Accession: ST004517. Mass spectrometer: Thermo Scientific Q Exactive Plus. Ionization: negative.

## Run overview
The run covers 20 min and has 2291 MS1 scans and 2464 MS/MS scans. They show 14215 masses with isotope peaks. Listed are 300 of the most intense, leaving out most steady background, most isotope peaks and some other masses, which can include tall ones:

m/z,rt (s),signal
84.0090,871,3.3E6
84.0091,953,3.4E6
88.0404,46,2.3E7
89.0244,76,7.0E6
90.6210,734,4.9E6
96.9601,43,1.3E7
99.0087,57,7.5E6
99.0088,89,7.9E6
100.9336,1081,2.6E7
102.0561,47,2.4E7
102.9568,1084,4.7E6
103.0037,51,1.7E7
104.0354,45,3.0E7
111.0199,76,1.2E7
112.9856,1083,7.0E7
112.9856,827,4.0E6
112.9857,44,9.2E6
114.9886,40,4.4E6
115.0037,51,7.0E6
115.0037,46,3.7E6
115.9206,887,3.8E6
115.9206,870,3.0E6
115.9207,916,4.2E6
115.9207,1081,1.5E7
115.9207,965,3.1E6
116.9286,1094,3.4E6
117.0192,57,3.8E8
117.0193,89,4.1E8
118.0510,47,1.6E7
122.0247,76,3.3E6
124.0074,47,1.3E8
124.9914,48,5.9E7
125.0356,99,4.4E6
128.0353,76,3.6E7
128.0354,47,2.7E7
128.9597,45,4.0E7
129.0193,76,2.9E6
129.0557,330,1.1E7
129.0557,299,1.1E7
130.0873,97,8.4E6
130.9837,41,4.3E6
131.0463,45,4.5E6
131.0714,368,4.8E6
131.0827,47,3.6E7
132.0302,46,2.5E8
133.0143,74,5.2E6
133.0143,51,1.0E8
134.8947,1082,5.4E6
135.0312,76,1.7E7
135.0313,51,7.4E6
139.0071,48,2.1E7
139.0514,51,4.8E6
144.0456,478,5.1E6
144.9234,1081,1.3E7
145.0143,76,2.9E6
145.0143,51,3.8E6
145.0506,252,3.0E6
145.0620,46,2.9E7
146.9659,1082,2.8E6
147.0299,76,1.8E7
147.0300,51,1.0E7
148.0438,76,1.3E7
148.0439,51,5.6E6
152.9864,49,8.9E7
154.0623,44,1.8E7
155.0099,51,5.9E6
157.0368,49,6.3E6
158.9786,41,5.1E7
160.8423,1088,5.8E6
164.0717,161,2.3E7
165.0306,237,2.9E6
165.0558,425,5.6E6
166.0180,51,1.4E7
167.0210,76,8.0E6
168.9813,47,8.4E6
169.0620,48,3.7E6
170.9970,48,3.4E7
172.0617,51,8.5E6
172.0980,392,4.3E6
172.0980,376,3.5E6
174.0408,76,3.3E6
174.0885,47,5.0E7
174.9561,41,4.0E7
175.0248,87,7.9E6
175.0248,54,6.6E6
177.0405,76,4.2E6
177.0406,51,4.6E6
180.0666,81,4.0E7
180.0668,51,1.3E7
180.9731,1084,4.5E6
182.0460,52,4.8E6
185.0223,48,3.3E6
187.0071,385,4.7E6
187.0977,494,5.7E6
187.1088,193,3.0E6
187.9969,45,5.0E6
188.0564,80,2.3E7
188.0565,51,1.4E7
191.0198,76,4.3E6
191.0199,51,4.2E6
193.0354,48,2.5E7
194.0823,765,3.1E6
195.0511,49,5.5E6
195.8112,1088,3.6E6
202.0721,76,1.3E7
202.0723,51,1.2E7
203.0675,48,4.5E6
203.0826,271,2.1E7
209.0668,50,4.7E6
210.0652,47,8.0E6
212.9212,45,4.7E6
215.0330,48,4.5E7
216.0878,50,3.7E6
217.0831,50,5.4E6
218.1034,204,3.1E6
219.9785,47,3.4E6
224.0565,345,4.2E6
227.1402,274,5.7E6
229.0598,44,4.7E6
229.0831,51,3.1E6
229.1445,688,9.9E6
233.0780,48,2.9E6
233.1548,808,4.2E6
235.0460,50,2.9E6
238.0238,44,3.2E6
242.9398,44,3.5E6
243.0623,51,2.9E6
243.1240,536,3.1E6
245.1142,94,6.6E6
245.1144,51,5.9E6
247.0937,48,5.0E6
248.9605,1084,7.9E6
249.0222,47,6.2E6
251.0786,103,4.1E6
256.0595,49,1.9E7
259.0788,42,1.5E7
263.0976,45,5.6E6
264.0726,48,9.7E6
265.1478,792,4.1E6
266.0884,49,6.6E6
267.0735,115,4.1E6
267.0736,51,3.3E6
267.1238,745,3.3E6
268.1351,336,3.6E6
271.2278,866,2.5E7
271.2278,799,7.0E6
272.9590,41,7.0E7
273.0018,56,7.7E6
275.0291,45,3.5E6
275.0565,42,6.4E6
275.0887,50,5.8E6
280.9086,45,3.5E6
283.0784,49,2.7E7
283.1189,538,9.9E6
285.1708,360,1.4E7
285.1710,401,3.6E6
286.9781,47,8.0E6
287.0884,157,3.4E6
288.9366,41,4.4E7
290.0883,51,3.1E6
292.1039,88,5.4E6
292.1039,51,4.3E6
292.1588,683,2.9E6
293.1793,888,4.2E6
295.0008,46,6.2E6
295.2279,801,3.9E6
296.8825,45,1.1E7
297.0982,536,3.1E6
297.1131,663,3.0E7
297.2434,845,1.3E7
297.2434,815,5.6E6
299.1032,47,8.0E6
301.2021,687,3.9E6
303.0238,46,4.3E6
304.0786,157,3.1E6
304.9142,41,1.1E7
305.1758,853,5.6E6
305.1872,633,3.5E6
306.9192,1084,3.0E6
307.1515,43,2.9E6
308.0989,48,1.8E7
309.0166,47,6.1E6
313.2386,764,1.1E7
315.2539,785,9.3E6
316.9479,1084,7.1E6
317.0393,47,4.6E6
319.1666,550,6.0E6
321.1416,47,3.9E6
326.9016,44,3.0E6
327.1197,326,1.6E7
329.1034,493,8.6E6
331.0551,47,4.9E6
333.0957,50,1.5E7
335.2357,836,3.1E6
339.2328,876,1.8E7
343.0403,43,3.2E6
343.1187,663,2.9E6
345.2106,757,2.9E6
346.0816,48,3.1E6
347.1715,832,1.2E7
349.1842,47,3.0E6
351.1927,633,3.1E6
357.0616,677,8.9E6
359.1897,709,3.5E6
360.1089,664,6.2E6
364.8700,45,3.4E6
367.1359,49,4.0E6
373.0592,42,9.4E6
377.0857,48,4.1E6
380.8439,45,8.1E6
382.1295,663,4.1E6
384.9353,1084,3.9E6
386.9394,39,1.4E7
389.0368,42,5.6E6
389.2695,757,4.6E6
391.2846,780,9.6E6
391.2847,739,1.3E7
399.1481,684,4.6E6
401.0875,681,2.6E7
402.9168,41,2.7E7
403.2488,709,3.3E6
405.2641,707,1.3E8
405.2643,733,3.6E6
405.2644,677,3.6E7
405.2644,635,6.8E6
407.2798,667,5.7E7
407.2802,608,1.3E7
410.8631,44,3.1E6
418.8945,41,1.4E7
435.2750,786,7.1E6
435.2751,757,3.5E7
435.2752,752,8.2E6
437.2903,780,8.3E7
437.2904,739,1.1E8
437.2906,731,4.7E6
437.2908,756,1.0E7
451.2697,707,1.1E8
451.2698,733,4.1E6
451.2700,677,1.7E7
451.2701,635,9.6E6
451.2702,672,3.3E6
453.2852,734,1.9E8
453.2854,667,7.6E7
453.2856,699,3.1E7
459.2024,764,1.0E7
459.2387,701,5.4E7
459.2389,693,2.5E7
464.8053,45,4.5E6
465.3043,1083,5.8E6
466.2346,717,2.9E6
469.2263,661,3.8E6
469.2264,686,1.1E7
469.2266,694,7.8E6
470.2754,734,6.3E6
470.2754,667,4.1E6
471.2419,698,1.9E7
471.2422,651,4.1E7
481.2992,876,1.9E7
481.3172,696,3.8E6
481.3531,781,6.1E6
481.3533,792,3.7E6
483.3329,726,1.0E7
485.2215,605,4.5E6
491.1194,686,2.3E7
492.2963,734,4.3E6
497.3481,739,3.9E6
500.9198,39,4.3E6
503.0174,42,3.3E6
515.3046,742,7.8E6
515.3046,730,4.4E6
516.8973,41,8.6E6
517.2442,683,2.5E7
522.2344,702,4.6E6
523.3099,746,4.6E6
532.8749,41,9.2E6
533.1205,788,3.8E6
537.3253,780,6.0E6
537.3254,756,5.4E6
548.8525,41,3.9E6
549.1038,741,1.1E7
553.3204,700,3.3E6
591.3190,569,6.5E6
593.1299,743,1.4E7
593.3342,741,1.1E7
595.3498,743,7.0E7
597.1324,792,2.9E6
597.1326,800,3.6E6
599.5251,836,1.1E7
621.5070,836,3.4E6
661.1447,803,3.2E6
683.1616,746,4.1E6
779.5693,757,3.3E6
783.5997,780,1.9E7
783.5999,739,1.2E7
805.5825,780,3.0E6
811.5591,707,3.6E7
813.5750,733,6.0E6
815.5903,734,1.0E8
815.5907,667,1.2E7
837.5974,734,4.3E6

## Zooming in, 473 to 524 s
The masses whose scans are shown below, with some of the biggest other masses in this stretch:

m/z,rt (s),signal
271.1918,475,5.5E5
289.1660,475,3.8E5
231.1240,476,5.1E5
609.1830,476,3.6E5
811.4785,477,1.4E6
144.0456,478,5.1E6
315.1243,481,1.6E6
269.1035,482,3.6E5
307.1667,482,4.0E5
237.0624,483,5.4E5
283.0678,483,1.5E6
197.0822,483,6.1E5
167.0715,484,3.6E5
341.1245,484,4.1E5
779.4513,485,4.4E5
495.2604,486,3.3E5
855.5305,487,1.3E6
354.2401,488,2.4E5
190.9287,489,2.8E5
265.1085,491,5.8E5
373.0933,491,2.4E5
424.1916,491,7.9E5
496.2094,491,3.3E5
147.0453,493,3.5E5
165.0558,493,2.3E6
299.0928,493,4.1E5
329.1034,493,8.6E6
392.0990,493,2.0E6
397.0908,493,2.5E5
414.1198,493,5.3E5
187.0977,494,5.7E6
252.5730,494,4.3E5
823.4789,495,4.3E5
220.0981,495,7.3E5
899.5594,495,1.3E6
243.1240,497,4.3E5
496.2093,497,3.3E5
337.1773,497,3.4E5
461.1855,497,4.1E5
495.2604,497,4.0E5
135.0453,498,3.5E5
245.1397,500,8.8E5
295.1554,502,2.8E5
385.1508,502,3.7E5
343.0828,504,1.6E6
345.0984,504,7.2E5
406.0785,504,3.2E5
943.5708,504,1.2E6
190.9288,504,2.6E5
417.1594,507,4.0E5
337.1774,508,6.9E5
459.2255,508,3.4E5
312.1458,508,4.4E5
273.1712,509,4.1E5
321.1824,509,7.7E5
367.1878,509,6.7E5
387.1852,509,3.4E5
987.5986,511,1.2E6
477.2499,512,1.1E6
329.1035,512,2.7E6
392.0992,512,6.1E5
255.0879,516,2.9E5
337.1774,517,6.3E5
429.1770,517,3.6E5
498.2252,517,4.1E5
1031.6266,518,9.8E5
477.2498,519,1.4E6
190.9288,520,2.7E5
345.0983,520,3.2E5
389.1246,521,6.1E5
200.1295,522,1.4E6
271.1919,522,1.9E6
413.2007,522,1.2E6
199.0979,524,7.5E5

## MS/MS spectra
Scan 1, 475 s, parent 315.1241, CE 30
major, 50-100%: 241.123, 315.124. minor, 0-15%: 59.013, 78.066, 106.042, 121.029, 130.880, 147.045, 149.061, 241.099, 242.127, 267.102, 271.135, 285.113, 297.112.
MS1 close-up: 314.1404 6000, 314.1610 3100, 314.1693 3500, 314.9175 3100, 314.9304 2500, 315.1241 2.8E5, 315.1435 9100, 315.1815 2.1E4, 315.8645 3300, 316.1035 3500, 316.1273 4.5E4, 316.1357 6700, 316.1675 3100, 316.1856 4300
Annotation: Ion C18H19O5-, likely [M-H]- of C18H20O5; structure open.
Assigned peaks: 315.124 = C18H19O5- precursor; 285.113 = C17H17O4- (CH2O lost); 267.102 = C17H15O3- (CH4O2 lost); 241.123 = C16H17O2- (C2H2O3 lost); 121.029 = C7H5O2-

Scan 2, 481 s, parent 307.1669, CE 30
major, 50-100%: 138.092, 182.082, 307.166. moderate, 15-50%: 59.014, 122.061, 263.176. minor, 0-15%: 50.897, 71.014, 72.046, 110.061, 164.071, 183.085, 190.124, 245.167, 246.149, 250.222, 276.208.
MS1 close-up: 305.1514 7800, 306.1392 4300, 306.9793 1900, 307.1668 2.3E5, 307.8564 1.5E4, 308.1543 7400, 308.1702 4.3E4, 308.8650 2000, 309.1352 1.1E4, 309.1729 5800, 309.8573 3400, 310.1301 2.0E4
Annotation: Ion C16H23N2O4-, likely [M-H]- of C16H24N2O4; structure open.
Assigned peaks: 307.166 = C16H23N2O4- precursor; 263.176 = C15H23N2O2- (CO2 lost); 246.149 = C15H20NO2- (CH3NO2 lost); 190.124 = C12H16NO-; 182.082 = C9H12NO3-; 164.071 = C9H10NO2-; 138.092 = C8H12NO-; 122.061 = C7H8NO-; 110.061 = C6H8NO-; 71.014 = C3H3O2-; 59.014 = C2H3O2-

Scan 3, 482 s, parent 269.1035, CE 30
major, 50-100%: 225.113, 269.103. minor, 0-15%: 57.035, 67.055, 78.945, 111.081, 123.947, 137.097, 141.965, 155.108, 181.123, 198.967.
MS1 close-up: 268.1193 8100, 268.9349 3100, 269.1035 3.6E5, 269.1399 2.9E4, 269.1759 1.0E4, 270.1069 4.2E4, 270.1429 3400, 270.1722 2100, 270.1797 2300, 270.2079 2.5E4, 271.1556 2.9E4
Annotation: Ion formula probably C13H17O6-.
Assigned peaks: 269.103 = C13H17O6- precursor; 225.113 = C12H17O4- (CO2 lost); 181.123 = C11H17O2- (C2O4 lost); 137.097 = C9H13O-; 67.055 = C5H7-; 57.035 = C3H5O-

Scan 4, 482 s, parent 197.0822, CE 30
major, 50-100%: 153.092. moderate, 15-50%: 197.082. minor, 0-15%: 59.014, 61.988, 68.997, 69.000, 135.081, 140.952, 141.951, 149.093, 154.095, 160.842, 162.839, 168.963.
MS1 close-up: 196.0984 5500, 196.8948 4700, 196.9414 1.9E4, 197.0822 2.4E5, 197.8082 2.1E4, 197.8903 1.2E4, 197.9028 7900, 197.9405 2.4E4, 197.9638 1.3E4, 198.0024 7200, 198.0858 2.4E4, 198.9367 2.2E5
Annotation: Ion C10H13O4-, likely [M-H]- of C10H14O4; structure open.
Structure candidates for C10H14O4 [M-H]-, most likely first: 0.06 Camphanic acid, CC12CCC(C(=O)O)(OC1=O)C2(C)C; 0.94 other
Assigned peaks: 197.082 = C10H13O4- precursor; 153.092 = C9H13O2- (CO2 lost); 135.081 = C9H11O- (CH2O3 lost)

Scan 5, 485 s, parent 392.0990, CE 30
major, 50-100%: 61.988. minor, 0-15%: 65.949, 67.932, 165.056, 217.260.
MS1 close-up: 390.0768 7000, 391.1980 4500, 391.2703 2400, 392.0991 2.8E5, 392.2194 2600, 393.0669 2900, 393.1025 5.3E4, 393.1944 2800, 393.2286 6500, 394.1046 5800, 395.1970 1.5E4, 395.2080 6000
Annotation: Tentative formulas, best first: C18H18NO9-, score 0.86.

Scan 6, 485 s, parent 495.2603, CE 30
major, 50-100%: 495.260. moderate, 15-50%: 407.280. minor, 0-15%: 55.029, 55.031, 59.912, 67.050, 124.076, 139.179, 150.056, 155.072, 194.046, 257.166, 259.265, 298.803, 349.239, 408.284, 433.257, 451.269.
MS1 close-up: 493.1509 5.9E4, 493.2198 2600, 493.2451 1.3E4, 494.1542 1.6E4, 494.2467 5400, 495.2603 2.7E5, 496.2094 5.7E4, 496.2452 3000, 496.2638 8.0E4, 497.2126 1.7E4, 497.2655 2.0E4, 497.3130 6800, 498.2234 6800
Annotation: Mass differences fit CO2 to 451.269.

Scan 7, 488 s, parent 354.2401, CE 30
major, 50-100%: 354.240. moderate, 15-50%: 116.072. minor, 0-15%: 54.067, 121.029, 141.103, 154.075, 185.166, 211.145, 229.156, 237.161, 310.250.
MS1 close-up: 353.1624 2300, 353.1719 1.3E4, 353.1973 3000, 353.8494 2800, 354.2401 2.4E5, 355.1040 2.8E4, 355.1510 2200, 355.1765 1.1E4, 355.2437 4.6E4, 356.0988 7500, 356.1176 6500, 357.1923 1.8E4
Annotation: Composition C18H32N3O4-; not identified further. Class: Carboxylic acids and derivatives.
Assigned peaks: 354.240 = C18H32N3O4- precursor; 310.250 = C17H32N3O2- (CO2 lost); 237.161 = C13H21N2O2-; 229.156 = C11H21N2O3-; 211.145 = C11H19N2O2-; 185.166 = C10H21N2O-; 154.075 = C7H10N2O2-•; 141.103 = C7H13N2O-; 121.029 = C7H5O2-; 116.072 = C5H10NO2-

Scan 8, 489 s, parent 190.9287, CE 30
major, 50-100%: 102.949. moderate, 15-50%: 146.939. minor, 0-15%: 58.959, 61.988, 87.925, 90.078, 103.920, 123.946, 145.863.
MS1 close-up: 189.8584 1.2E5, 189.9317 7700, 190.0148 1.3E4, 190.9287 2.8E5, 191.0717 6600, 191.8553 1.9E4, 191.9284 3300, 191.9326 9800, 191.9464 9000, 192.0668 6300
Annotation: Likely inorganic or metal-containing ion.

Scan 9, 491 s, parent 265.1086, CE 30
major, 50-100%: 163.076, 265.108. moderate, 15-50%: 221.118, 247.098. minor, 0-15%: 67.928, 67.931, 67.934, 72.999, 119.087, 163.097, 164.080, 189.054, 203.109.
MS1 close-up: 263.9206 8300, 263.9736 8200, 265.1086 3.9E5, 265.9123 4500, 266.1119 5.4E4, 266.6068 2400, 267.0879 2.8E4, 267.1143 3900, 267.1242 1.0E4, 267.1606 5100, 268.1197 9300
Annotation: Ion C14H17O5-, likely [M-H]- of C14H18O5; structure open.
Structure candidates for C14H18O5 [M-H]-, most likely first: 0.06 CC(C)(O)C1Cc2c(ccc(CCC(=O)O)c2O)O1; 0.04 CC(C)(O)C1Cc2ccc(CCC(=O)O)c(O)c2O1; 0.03 Cc1c(O)c(C(=O)O)c(O)c2c1C(C)C(C)OC2C; 0.87 other
Assigned peaks: 265.108 = C14H17O5- precursor; 247.098 = C14H15O4- (H2O lost); 221.118 = C13H17O3- (CO2 lost); 163.076 = C10H11O2-

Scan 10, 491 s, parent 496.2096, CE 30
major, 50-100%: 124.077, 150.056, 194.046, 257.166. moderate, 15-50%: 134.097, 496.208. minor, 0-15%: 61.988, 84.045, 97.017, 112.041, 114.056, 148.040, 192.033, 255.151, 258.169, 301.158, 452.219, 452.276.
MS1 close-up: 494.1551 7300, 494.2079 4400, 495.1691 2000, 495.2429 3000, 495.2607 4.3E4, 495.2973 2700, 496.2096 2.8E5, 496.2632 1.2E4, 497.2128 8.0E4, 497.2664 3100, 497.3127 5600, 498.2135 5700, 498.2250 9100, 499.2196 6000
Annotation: Tentative formulas, best first: C26H30N3O7-, score 0.45.

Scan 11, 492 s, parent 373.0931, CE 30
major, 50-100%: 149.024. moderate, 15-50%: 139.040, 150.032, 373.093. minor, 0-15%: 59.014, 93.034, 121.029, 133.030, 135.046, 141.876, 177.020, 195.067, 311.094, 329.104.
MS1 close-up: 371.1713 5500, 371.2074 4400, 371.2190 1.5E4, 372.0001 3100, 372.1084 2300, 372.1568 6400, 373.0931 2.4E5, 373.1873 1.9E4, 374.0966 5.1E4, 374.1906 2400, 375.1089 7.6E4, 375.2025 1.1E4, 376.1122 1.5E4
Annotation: Ion C19H17O8-, likely [M-H]- of C19H18O8; structure open.
Assigned peaks: 373.093 = C19H17O8- precursor; 150.032 = C8H6O3-•; 149.024 = C8H5O3-; 139.040 = C7H7O3-; 133.030 = C8H5O2-; 121.029 = C7H5O2-

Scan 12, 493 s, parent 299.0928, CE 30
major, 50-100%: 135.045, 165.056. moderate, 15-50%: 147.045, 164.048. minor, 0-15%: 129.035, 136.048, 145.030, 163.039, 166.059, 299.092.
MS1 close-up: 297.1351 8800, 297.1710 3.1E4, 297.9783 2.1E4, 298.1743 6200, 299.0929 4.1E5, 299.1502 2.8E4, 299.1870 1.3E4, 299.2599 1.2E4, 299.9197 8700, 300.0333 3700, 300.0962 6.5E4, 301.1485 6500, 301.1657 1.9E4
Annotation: Composition C17H15O5-; not identified further.
Assigned peaks: 299.092 = C17H15O5- precursor; 165.056 = C9H9O3-; 164.048 = C9H8O3-•; 147.045 = C9H7O2-; 135.045 = C8H7O2-

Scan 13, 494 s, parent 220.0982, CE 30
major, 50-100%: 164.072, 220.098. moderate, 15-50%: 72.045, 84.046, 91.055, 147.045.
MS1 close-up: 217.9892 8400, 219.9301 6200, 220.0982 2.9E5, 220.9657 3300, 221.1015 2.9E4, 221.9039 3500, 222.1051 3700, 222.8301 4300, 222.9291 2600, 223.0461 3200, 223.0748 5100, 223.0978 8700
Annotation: Composition C12H14NO3-; not identified further. Class: Carboxylic acids and derivatives.
Assigned peaks: 220.098 = C12H14NO3- precursor; 164.072 = C9H10NO2- (C3H4O lost); 147.045 = C9H7O2- (C3H7NO lost); 91.055 = C7H7-; 84.046 = C4H6NO-; 72.045 = C3H6NO-

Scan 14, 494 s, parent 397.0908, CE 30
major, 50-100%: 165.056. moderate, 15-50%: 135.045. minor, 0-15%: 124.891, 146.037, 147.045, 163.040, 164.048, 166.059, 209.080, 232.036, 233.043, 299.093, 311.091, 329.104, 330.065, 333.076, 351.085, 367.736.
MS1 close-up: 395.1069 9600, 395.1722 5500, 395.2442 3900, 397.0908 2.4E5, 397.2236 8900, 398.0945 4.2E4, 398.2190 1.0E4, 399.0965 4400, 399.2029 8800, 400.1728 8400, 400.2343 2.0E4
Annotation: Composition C19H18NaO8-; not identified further. Another ion of the same compound would help confirm this.
Assigned peaks: 351.085 = C18H16NaO6- (CH2O2 lost); 299.093 = C17H15O5- (C2H3NaO3 lost); 233.043 = C10H10NaO5-; 165.056 = C9H9O3-; 164.048 = C9H8O3-•; 147.045 = C9H7O2-; 135.045 = C8H7O2-

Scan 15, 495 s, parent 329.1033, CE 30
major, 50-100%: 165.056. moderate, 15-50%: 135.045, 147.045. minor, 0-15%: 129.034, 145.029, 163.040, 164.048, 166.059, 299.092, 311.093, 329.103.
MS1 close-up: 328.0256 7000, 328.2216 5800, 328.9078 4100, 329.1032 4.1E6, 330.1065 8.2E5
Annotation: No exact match. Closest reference: Americanin a, O=CC=Cc1ccc2c(c1)OC(CO)C(c1ccc(O)c(O)c1)O2 ([M-H]- 327.0874), shifted by +2.0157 (+H2). That gives C18H18O6 ([M-H]-). Most simply two more hydrogens (a reduced form), position undetermined. The formula is firmer than the structure.
Assigned peaks: 329.103 = C18H17O6- precursor; 311.093 = C18H15O5- (H2O lost); 299.092 = C17H15O5- (CH2O lost); 165.056 = C9H9O3-; 163.040 = C9H7O3-; 147.045 = C9H7O2-; 135.045 = C8H7O2-; 129.034 = C9H5O-

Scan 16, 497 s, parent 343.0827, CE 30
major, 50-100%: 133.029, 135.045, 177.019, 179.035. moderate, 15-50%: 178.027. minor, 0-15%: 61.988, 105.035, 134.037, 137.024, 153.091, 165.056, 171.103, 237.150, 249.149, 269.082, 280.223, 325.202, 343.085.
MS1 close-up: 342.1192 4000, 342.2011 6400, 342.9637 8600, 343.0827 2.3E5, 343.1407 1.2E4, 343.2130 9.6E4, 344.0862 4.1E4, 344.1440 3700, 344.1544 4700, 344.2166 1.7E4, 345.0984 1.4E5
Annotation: Tentatively O=C(O)C=Cc1ccc2c(c1)OC(CO)C(c1ccc(O)c(O)c1)O2 or a related isomer (C18H16O7, [M-H]-). Class: Benzodioxanes.
Structure candidates for C18H16O7 [M-H]-, most likely first: 0.14 O=C(O)C=Cc1ccc2c(c1)OC(CO)C(c1ccc(O)c(O)c1)O2; 0.14 Isoamericanoic acid A, O=C(O)C=Cc1ccc2c(c1)OC(c1ccc(O)c(O)c1)C(CO)O2; 0.72 other
Assigned peaks: 343.085 = C18H15O7- precursor; 269.082 = C16H13O4- (C2H2O3 lost); 179.035 = C9H7O4-; 178.027 = C9H6O4-•; 177.019 = C9H5O4-; 165.056 = C9H9O3-; 137.024 = C7H5O3-; 135.045 = C8H7O2-; 133.029 = C8H5O2-; 105.035 = C7H5O-

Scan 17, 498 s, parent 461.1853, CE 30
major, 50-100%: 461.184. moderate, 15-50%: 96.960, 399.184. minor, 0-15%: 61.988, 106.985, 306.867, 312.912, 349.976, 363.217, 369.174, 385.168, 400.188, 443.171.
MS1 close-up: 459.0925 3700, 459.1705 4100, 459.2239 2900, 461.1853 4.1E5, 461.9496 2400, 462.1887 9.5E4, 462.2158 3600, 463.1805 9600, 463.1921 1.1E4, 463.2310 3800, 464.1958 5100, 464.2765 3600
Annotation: Ion C21H33O9S-, likely [M-H]- of C21H34O9S; structure open. Class: Steroids and steroid derivatives.
Assigned peaks: 461.184 = C21H33O9S- precursor; 399.184 = C20H31O6S- (CH2O3 lost); 385.168 = C19H29O6S- (C2H4O3 lost); 369.174 = C19H29O5S- (C2H4O4 lost); 363.217 = C21H31O5- (H2O4S lost); 96.960 = HO4S-

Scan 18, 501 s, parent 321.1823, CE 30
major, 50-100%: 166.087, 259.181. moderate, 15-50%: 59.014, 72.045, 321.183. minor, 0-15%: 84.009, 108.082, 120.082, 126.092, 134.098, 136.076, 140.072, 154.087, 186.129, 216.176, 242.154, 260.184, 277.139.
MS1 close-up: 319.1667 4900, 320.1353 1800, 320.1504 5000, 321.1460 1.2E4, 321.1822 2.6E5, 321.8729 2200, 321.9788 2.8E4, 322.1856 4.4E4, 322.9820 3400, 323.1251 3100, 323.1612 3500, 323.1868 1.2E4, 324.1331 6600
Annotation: Composition C17H25N2O4-; not identified further.
Assigned peaks: 321.183 = C17H25N2O4- precursor; 259.181 = C16H23N2O- (CH2O3 lost); 242.154 = C16H20NO- (CH5NO3 lost); 216.176 = C15H22N-; 186.129 = C13H16N-; 166.087 = C9H12NO2-; 154.087 = C8H12NO2-; 134.098 = C9H12N-; 72.045 = C3H6NO-; 59.014 = C2H3O2-

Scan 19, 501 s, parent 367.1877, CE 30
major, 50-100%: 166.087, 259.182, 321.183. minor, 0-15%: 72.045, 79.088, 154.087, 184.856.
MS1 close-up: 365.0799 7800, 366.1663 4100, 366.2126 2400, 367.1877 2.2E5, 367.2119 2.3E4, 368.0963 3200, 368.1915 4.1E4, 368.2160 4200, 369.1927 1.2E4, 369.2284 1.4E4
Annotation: Composition C18H27N2O6-; not identified further.
Assigned peaks: 321.183 = C17H25N2O4- (CH2O2 lost); 259.182 = C16H23N2O-; 166.087 = C9H12NO2-; 154.087 = C8H12NO2-; 72.045 = C3H6NO-

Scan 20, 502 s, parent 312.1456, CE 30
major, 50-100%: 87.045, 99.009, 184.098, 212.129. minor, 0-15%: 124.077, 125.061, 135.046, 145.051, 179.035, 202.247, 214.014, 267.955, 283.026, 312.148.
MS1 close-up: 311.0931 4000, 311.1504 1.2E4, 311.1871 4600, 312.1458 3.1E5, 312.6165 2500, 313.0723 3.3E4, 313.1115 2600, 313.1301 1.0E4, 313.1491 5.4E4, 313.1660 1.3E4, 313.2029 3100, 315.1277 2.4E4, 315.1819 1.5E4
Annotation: Ion formula probably C15H22NO6-.
Assigned peaks: 312.148 = C15H22NO6- precursor; 212.129 = C11H18NO3-; 184.098 = C9H14NO3-; 179.035 = C9H7O4-; 145.051 = C6H9O4-; 125.061 = C7H9O2-; 124.077 = C7H10NO-; 99.009 = C4H3O3-; 87.045 = C4H7O2-

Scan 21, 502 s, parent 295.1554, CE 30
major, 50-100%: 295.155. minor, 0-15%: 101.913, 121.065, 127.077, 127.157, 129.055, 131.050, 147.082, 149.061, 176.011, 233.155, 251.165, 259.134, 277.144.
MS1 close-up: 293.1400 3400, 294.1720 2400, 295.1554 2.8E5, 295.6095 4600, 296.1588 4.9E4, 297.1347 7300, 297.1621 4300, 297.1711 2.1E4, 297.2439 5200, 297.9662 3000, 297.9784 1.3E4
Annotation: Ion C16H23O5-, likely [M-H]- of C16H24O5; structure open.
Structure candidates for C16H24O5 [M-H]-, most likely first: 0.13 O=C(O)CCCCC(O)CC(O)CCc1ccc(O)cc1 (in silico); 0.05 CC(O)CCCC(O)C(O)CC1OCc2c(O)cccc21; 0.82 other
Assigned peaks: 295.155 = C16H23O5- precursor; 277.144 = C16H21O4- (H2O lost); 259.134 = C16H19O3- (2 H2O lost); 251.165 = C15H23O3- (CO2 lost); 233.155 = C15H21O2- (CH2O3 lost); 149.061 = C9H9O2-; 147.082 = C10H11O-; 131.050 = C9H7O-; 129.055 = C6H9O3-; 127.077 = C7H11O2-; 121.065 = C8H9O-

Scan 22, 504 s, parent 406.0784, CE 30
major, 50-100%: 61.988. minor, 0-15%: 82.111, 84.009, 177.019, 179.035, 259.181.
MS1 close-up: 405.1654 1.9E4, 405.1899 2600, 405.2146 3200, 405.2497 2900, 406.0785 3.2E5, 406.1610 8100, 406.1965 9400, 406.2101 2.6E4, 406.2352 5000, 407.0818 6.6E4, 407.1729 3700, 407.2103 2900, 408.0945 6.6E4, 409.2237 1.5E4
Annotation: Elutes with scan 16, and the two masses fit one molecule, C18H16O7, as [M-H]- there and [M+NO3]- here. That would make the ion C18H16NO10-.

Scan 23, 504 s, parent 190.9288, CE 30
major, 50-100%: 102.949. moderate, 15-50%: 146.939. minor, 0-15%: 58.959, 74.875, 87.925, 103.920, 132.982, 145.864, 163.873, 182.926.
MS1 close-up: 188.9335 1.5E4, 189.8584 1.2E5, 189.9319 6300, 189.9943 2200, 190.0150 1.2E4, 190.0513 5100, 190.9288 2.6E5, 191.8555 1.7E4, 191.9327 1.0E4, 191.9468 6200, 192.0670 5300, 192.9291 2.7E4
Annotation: Likely inorganic or metal-containing ion.

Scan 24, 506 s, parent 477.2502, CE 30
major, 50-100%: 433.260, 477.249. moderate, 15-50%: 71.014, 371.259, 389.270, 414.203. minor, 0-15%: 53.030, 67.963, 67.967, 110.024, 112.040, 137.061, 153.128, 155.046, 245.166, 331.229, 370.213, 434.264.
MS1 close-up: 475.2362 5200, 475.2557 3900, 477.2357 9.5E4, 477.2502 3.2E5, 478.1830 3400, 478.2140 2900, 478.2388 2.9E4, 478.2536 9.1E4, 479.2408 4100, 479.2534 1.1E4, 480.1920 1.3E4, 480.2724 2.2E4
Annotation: Ion C26H37O8-, likely [M-H]- of C26H38O8; structure open.
Assigned peaks: 477.249 = C26H37O8- precursor; 433.260 = C25H37O6- (CO2 lost); 414.203 = C24H30O6-•; 389.270 = C24H37O4- (C2O4 lost); 371.259 = C24H35O3-; 153.128 = C10H17O-; 137.061 = C8H9O2-; 71.014 = C3H3O2-

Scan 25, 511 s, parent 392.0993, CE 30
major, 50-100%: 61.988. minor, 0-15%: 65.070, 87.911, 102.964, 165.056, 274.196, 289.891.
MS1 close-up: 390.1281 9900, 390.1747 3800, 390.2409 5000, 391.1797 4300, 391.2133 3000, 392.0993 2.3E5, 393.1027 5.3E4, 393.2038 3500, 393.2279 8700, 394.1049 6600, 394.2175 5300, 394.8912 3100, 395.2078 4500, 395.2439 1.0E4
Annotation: Tentative formulas, best first: C18H18NO9-, score 0.78.

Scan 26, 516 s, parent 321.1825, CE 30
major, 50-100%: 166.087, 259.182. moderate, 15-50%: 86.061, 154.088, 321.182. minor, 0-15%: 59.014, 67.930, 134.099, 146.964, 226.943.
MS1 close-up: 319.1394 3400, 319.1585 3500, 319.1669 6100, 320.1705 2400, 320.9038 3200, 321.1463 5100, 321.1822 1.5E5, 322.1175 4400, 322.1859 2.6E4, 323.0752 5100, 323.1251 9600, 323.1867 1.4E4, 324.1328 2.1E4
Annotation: This mass peaks at the same time as that of scan 19, whose fragments include this mass, so it may be a piece formed before the scan. Without that clue: Ion C17H25N2O4-, likely [M-H]- of C17H26N2O4; structure open.
Assigned peaks: 321.182 = C17H25N2O4- precursor; 259.182 = C16H23N2O- (CH2O3 lost); 166.087 = C9H12NO2-; 154.088 = C8H12NO2-; 86.061 = C4H8NO-; 59.014 = C2H3O2-

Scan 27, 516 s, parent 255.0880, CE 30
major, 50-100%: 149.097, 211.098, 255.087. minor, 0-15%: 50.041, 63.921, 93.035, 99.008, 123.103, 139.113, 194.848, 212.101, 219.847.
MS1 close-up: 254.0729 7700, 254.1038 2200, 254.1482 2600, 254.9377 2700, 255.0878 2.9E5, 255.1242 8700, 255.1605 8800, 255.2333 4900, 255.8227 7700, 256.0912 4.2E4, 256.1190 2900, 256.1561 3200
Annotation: Ion formula probably C12H15O6-.
Structure candidates for C12H16O6 [M-H]-, most likely first: 0.04 Threo-Telfairic acid, CCC(=CC=CC(C(=O)O)C(C)C(=O)O)C(=O)O; 0.04 Paralactonic acid D, CC1C=C(CCC(=O)O)C(=O)OC1CCC(=O)O; 0.04 CCC(O)c1oc(CCC(=O)O)c(C(=O)O)c1C; 0.88 other
Assigned peaks: 255.087 = C12H15O6- precursor; 211.098 = C11H15O4- (CO2 lost); 149.097 = C10H13O-; 93.035 = C6H5O-

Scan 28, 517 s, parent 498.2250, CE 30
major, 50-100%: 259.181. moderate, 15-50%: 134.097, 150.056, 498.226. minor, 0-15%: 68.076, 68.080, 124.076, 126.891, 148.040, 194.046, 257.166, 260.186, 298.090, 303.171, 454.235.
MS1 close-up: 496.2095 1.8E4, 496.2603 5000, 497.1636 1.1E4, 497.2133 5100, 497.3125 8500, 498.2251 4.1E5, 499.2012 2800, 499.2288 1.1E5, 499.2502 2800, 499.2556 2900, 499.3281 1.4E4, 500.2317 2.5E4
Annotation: Tentative formulas, best first: C26H32N3O7-, score 0.76. The first would be C26H33N3O7 as [M-H]-. Assuming C26H32N3O7-: fragments: 454.235 C25H32N3O5-, 259.181 C16H23N2O-, 194.046 C9H8NO4-, 150.056 C8H8NO2-, 148.040 C8H6NO2-, 134.097 C9H12N-.

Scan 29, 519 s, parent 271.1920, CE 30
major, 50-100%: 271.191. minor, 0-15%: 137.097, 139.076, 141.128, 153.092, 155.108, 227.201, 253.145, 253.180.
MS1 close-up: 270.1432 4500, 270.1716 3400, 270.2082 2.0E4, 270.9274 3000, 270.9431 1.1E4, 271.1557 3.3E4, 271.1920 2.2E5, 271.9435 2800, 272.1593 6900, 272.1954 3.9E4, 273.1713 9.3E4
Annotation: Ion C15H27O4-, likely [M-H]- of C15H28O4; structure open.
Assigned peaks: 271.191 = C15H27O4- precursor; 253.180 = C15H25O3- (H2O lost); 227.201 = C14H27O2- (CO2 lost); 155.108 = C9H15O2-; 153.092 = C9H13O2-; 141.128 = C9H17O-; 139.076 = C8H11O2-; 137.097 = C9H13O-

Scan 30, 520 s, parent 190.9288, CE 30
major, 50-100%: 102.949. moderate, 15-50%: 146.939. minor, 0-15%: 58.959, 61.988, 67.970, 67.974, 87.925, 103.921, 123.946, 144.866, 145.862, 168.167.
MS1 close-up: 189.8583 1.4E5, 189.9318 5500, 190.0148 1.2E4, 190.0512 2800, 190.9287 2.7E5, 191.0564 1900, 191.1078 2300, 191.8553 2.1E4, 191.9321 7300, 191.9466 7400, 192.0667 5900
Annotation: Likely inorganic or metal-containing ion.

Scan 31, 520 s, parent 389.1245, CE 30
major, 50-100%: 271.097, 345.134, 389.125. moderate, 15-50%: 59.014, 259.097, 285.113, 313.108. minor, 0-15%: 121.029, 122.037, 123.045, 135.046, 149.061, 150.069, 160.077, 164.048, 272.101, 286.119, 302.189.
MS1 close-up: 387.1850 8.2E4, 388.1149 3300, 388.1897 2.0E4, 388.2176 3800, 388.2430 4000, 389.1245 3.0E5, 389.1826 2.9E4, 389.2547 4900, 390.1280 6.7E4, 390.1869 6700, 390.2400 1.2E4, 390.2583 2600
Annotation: Ion C20H21O8-, likely [M-H]- of C20H22O8; structure open.
Assigned peaks: 389.125 = C20H21O8- precursor; 345.134 = C19H21O6- (CO2 lost); 313.108 = C18H17O5- (C2H4O3 lost); 285.113 = C17H17O4-; 271.097 = C16H15O4-; 259.097 = C15H15O4-; 150.069 = C9H10O2-•; 149.061 = C9H9O2-; 135.046 = C8H7O2-; 123.045 = C7H7O2-; 121.029 = C7H5O2-; 59.014 = C2H3O2-

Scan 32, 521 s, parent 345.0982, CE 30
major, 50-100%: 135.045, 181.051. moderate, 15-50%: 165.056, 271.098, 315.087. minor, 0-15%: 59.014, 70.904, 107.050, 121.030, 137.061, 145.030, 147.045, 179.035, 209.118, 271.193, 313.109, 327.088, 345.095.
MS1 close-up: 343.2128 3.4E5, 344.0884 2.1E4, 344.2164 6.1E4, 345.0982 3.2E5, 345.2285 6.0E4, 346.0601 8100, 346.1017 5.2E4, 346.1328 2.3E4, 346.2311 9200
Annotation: Ion C18H17O7-, likely [M-H]- of C18H18O7; structure open.
Structure candidates for C18H18O7 [M-H]-, most likely first: 0.08 O=C(CCc1ccc(O)c(O)c1)OC(Cc1ccc(O)cc1)C(=O)O; 0.04 O=C(O)CCc1ccc2c(c1)OC(CO)C(c1ccc(O)c(O)c1)O2 (in silico); 0.88 other
Assigned peaks: 345.095 = C18H17O7- precursor; 315.087 = C17H15O6- (CH2O lost); 271.098 = C16H15O4- (C2H2O3 lost); 181.051 = C9H9O4-; 165.056 = C9H9O3-; 147.045 = C9H7O2-; 145.030 = C9H5O2-; 137.061 = C8H9O2-; 135.045 = C8H7O2-; 121.030 = C7H5O2-; 107.050 = C7H7O-; 59.014 = C2H3O2-

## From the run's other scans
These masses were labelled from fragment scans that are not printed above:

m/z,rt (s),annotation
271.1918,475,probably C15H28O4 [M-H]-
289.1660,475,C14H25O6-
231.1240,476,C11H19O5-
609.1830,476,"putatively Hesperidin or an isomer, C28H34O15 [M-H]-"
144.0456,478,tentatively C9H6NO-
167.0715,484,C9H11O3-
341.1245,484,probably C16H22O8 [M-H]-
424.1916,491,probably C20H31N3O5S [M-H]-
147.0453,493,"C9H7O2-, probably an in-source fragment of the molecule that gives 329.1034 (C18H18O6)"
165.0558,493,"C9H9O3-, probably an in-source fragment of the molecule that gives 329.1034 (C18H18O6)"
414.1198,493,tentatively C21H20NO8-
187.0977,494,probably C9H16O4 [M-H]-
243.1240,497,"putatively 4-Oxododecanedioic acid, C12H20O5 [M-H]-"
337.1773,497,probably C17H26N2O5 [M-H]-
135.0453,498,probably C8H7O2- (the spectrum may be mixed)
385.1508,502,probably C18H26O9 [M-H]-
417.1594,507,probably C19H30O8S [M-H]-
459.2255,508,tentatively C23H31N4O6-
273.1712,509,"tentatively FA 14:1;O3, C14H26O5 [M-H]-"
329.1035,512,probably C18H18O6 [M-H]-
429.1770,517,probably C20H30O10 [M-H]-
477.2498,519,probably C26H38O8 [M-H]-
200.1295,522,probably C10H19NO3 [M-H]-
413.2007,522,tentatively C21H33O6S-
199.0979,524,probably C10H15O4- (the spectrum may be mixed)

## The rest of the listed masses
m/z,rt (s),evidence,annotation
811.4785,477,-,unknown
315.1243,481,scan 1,probably C18H20O5 [M-H]-
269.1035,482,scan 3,tentatively C13H17O6-
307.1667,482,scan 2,probably C16H24N2O4 [M-H]-
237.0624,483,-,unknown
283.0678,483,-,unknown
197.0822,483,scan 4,probably C10H14O4 [M-H]-
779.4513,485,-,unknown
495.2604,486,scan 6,unknown
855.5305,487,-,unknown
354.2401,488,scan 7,C18H32N3O4-
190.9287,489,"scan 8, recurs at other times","probably an inorganic or metal-containing ion (perhaps background, or a peak's tail)"
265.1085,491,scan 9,probably C14H18O5 [M-H]-
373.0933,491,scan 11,probably C19H18O8 [M-H]-
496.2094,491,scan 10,unknown
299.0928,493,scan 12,C17H15O5-
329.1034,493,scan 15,probably C18H18O6 [M-H]-
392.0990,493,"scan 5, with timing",probably [M+NO3]- of the molecule that gives 329.1034 (C18H18O6)
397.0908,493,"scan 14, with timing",probably [M-H+HCOONa]- of the molecule that gives 329.1034 (C18H18O6)
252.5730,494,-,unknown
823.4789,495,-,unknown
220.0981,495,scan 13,C12H14NO3-
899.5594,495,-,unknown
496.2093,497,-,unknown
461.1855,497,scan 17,probably C21H34O9S [M-H]-
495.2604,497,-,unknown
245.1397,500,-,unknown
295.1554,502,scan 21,probably C16H24O5 [M-H]-
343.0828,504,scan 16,"tentatively O=C(O)C=Cc1ccc2c(c1)OC(CO)C(c1ccc(O)c(O)c1)O2 or an isomer, C18H16O7 [M-H]-"
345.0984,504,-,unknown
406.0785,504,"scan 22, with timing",probably [M+NO3]- of the molecule that gives 343.0828 (C18H16O7)
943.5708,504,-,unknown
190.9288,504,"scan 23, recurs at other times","probably an inorganic or metal-containing ion (perhaps background, or a peak's tail)"
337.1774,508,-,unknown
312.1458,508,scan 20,tentatively C15H22NO6-
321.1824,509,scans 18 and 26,probably C17H26N2O4 [M-H]-
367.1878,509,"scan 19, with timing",probably [M+HCOO]- of the molecule that gives 321.1824 (C17H26N2O4)
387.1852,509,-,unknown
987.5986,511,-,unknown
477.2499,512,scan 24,probably C26H38O8 [M-H]-
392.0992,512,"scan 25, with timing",probably [M+NO3]- of the molecule that gives 329.1035 (C18H18O6)
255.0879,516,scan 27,tentatively C12H15O6-
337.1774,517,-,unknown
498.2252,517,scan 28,unknown
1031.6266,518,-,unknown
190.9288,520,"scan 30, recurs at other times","probably an inorganic or metal-containing ion (perhaps background, or a peak's tail)"
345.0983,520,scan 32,probably C18H18O7 [M-H]-
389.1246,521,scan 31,probably C20H22O8 [M-H]-
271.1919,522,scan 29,probably C15H28O4 [M-H]-

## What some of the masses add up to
- At 493 s, 5 masses probably come from one molecule, C18H18O6: 329.1034 [M-H]-, 392.0990 [M+NO3]-, 397.0908 [M-H+HCOONa]-, 147.0453 fragment and 165.0558 fragment.
- At 504 s, 2 masses probably come from one molecule, tentatively O=C(O)C=Cc1ccc2c(c1)OC(CO)C(c1ccc(O)c(O)c1)O2 or an isomer (C18H16O7): 343.0828 [M-H]- and 406.0785 [M+NO3]-.
- At 509 s, 2 masses probably come from one molecule, C17H26N2O4: 321.1824 [M-H]- and 367.1878 [M+HCOO]-.
- At 512 s, 2 masses probably come from one molecule, C18H18O6: 329.1035 [M-H]- and 392.0992 [M+NO3]-.